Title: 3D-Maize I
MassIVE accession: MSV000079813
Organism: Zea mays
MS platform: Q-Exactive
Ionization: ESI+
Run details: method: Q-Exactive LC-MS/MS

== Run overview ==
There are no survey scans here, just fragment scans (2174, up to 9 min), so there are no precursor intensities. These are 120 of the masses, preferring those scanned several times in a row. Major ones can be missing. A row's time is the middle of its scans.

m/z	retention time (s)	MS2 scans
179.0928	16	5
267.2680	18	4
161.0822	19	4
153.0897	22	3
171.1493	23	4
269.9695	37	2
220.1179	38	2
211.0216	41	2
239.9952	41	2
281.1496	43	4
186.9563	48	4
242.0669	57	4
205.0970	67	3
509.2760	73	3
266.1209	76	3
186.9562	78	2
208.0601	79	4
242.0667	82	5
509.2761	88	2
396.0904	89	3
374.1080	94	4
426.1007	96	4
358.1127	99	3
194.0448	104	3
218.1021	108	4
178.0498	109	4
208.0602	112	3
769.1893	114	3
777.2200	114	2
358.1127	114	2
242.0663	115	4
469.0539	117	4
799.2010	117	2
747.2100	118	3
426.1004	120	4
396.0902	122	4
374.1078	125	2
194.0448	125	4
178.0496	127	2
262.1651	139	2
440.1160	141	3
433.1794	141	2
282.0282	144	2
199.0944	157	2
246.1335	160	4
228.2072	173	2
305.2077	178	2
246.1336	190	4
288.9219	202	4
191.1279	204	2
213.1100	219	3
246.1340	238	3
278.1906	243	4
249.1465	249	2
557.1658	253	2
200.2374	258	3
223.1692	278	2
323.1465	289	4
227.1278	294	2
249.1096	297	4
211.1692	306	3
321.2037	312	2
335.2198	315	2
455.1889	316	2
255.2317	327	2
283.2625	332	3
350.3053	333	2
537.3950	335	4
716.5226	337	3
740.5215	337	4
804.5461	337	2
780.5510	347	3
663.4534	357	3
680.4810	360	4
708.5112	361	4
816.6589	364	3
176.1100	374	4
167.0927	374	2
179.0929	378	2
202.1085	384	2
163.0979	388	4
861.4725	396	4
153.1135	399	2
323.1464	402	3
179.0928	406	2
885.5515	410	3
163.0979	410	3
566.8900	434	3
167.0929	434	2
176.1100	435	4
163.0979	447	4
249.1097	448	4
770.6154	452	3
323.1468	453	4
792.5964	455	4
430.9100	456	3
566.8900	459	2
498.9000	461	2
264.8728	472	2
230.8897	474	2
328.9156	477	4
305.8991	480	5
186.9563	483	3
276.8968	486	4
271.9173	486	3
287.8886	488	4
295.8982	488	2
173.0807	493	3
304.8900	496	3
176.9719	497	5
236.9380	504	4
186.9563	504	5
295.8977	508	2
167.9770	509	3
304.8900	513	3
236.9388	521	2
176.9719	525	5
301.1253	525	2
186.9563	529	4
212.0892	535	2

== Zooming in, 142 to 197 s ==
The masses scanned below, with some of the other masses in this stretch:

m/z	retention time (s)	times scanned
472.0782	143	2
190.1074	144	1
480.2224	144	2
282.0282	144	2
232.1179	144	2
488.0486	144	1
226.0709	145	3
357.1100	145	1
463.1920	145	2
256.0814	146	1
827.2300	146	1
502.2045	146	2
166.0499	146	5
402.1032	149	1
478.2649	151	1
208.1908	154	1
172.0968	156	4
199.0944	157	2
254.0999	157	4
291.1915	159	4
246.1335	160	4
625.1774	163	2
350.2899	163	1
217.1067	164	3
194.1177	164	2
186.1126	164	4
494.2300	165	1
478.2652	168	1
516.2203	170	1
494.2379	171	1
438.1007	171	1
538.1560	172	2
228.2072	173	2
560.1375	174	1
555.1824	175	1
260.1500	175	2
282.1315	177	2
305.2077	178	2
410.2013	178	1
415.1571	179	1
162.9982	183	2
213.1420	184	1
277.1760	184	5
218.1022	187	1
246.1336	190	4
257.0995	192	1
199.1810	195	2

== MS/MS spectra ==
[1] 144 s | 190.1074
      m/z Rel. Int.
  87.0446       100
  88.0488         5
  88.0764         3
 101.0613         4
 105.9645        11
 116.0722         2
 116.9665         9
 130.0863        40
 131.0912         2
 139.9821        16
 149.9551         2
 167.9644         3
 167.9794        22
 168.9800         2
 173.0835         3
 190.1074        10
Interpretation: Ion formula C8H16NO4+; adduct and structure open. Class: Carboxylic acids and derivatives.
Annotated peaks: 87.0446 C4H7O2+; 130.0863 C6H12NO2+; 190.1074 C8H16NO4+ (precursor)

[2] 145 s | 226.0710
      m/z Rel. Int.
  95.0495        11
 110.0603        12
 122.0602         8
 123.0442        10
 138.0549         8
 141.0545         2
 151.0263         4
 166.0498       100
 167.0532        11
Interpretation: Ion formula C10H12NO5+; adduct and structure open.
Annotated peaks: 95.0495 C6H7O+; 110.0603 C6H8NO+; 122.0602 C7H8NO+; 123.0442 C7H7O2+; 138.0549 C7H8NO2+; 166.0498 C8H8NO3+

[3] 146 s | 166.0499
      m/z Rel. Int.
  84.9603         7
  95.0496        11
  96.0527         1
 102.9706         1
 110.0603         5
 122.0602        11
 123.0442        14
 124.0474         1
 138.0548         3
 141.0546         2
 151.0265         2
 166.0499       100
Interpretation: Ion formula C8H8NO3+; adduct and structure open. Class: Benzoxazoles. Possibly formed in the source.
Annotated peaks: 95.0496 C6H7O+; 110.0603 C6H8NO+; 122.0602 C7H8NO+; 123.0442 C7H7O2+; 138.0548 C7H8NO2+; 151.0265 C7H5NO3+•; 166.0499 C8H8NO3+ (precursor)

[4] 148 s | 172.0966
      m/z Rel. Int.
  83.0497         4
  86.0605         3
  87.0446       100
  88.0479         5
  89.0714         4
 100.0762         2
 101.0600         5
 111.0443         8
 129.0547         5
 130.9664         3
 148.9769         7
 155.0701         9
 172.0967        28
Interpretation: Ion formula C8H14NO3+; adduct and structure open. Possibly formed in the source.
Annotated peaks: 83.0497 C5H7O+; 87.0446 C4H7O2+; 101.0600 C5H9O2+; 111.0443 C6H7O2+; 129.0547 C6H9O3+; 155.0701 C8H11O3+; 172.0967 C8H14NO3+ (precursor)

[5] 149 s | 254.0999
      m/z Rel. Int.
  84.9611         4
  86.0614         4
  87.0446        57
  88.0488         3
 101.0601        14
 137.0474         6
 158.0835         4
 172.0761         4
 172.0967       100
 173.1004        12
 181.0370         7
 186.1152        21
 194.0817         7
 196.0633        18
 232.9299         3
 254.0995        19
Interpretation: Likely formula C10H17NO5 ([M+Na]+, ion C10H17NNaO5+). Class: Carboxylic acids and derivatives. This ion alone may not settle the call.
Annotated peaks: 87.0446 C4H7O2+; 101.0601 C5H9O2+; 172.0967 C8H14NO3+; 194.0817 C10H12NO3+; 254.0995 C10H17NNaO5+ (precursor)

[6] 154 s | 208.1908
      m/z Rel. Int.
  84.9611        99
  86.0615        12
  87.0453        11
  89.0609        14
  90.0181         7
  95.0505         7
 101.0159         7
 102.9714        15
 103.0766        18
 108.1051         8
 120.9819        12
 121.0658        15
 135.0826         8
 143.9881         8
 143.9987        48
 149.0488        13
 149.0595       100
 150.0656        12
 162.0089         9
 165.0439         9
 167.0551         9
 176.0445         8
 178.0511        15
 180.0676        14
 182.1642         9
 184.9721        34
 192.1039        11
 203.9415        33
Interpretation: Ion formula probably C10H26NO3+. The call may need more than this one scan. Much of the strong signal is not assigned to this ion.

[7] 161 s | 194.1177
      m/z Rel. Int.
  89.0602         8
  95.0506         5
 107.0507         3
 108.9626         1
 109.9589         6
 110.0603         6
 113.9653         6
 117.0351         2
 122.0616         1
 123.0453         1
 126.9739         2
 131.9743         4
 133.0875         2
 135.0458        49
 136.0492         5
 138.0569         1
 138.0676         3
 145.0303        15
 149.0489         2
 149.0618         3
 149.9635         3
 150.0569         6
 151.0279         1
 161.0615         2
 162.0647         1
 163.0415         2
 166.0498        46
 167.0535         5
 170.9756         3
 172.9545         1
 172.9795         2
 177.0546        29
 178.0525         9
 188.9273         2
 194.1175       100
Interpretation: Ion formula C11H16NO2+; adduct and structure open. This scan alone may not settle the call. Much of the strong signal is not assigned to this ion.

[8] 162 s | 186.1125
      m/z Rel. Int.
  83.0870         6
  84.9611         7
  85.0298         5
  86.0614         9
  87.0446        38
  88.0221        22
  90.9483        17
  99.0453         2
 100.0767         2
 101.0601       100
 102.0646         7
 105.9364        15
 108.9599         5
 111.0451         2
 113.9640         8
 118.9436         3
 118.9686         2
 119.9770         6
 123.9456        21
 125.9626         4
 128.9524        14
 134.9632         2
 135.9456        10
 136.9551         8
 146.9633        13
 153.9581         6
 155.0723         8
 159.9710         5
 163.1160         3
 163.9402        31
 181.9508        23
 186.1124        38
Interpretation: Ion formula probably C9H16NO3+.

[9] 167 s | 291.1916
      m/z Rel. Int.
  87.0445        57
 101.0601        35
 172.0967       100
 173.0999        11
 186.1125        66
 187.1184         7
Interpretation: By mass alone: 101.0601 C5H9O2+, 87.0445 C4H7O2+. No formula scored well. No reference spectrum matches.

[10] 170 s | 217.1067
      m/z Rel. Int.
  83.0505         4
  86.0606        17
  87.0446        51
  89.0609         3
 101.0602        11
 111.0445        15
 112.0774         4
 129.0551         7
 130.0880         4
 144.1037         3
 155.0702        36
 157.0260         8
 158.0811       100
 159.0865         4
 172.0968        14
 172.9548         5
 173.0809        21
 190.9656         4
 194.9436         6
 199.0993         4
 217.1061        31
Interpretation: Ion formula C10H17O5+; adduct and structure open. This scan alone may not settle the call.
Annotated peaks: 87.0446 C4H7O2+; 101.0602 C5H9O2+; 111.0445 C6H7O2+; 129.0551 C6H9O3+; 155.0702 C8H11O3+; 173.0809 C8H13O4+; 217.1061 C10H17O5+ (precursor)

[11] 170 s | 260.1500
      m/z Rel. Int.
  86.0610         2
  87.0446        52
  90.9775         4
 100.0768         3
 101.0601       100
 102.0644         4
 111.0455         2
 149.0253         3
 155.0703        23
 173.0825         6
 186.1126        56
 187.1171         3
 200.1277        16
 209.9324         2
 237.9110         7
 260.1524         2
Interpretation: By mass alone: 101.0601 C5H9O2+, 87.0446 C4H7O2+. Formula candidates: C12H22NO5+ 0.46. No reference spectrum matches.

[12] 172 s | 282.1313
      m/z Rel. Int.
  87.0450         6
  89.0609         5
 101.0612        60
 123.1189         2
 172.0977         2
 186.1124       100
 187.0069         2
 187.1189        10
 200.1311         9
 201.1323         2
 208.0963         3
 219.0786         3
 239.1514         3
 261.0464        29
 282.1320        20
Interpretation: Ion formula probably C12H21NNaO5+. This ion alone may not settle the call.
Annotated peaks: 87.0450 C4H7O2+; 89.0609 C4H9O2+; 186.1124 C9H16NO3+; 282.1320 C12H21NNaO5+ (precursor)

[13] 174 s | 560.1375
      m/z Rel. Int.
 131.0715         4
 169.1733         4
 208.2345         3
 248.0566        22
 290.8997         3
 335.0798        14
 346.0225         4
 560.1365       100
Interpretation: Ion formula probably C24H27NNaO13+.

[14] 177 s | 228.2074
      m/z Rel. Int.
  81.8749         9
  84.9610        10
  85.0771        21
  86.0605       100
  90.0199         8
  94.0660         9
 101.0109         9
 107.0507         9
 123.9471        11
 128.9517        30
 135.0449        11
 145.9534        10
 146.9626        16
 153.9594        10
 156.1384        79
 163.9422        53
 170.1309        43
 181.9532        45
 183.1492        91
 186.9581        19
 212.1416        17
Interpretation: Ion formula probably C12H26N3O+. This scan alone may not settle the call.
Annotated peaks: 85.0771 C4H9N2+; 86.0605 C4H8NO+; 94.0660 C6H8N+; 156.1384 C9H18NO+; 183.1492 C10H19N2O+

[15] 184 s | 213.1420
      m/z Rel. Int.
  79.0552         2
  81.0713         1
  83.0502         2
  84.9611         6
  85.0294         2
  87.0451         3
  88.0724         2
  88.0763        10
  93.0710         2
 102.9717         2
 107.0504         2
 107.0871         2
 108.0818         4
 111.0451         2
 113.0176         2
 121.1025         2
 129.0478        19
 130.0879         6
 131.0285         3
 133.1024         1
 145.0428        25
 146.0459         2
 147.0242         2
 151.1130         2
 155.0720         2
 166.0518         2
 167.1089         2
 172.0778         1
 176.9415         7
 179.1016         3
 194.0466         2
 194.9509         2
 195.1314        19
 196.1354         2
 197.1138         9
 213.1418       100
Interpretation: Neutral losses: H2O to 195.1314. By mass alone: 108.0818 C7H10N+, 79.0552 C6H7+. No formula scored well. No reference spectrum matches.

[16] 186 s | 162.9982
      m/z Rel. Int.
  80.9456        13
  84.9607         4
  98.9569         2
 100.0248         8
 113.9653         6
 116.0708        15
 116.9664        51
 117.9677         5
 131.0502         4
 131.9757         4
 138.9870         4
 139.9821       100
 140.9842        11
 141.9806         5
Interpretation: Reads as inorganic or metal-containing ion.

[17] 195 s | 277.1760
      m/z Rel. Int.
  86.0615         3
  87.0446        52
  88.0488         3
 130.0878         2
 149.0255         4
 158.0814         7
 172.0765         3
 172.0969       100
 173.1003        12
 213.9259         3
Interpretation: Ion formula probably C12H25N2O5+.
Annotated peaks: 87.0446 C4H7O2+; 158.0814 C7H12NO3+; 172.0969 C8H14NO3+

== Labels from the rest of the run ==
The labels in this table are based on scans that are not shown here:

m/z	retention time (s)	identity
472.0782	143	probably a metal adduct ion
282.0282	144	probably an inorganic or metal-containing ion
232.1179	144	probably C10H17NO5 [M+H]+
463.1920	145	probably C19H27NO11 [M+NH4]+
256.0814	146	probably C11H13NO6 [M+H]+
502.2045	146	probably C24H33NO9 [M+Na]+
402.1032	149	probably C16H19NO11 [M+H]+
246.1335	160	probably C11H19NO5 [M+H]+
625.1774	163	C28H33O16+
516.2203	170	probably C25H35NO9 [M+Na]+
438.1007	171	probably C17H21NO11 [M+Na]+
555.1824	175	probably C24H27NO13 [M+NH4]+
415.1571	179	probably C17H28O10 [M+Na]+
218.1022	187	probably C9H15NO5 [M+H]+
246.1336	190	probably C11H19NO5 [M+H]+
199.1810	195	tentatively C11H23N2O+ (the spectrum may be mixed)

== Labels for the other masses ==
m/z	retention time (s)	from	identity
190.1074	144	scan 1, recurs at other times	C8H16NO4+ (perhaps background, or a peak's tail)
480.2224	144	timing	probably [M+H]+ of the molecule that gives 502.2045 (C24H33NO9)
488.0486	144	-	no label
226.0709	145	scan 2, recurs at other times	C10H12NO5+ (perhaps background, or a peak's tail)
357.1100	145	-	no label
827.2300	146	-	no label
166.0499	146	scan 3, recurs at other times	C8H8NO3+ (perhaps background, or a peak's tail)
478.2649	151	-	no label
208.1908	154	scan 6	tentatively C10H26NO3+ (the spectrum may be mixed)
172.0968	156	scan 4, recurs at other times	C8H14NO3+ (perhaps background, or a peak's tail)
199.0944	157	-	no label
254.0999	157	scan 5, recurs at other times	probably C10H17NO5 [M+Na]+ (perhaps background, or a peak's tail)
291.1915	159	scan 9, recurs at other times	no label (perhaps background, or a peak's tail)
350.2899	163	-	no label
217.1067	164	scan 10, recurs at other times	probably C10H17O5+ (perhaps background, or a peak's tail)
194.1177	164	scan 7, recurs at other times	probably C11H16NO2+ (the spectrum may be mixed) (perhaps background, or a peak's tail)
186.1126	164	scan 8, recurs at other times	tentatively C9H16NO3+ (perhaps background, or a peak's tail)
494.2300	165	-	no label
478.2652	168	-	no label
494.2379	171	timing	probably [M+H]+ of the molecule that gives 516.2203 (C25H35NO9)
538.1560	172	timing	probably [M+H]+ of the molecule that gives 555.1824 (C24H27NO13)
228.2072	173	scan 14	tentatively C12H26N3O+
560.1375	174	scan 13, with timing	probably [M+Na]+ of the molecule that gives 555.1824 (C24H27NO13)
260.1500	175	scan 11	no label
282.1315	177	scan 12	tentatively C12H21NNaO5+
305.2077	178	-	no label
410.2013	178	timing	probably [M+NH4]+ of the molecule that gives 415.1571 (C17H28O10)
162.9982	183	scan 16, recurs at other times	probably an inorganic or metal-containing ion (perhaps background, or a peak's tail)
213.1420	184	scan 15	no label
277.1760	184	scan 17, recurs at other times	tentatively C12H25N2O5+ (perhaps background, or a peak's tail)
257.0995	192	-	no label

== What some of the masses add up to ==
- At 146 s, 2 masses probably come from one molecule, C24H33NO9: 502.2045 [M+Na]+ and 480.2224 [M+H]+.
- At 170 s, 2 masses probably come from one molecule, C25H35NO9: 516.2203 [M+Na]+ and 494.2379 [M+H]+.
- At 175 s, 3 masses probably come from one molecule, C24H27NO13: 555.1824 [M+NH4]+, 538.1560 [M+H]+ and 560.1375 [M+Na]+.
- At 179 s, 2 masses probably come from one molecule, C17H28O10: 415.1571 [M+Na]+ and 410.2013 [M+NH4]+.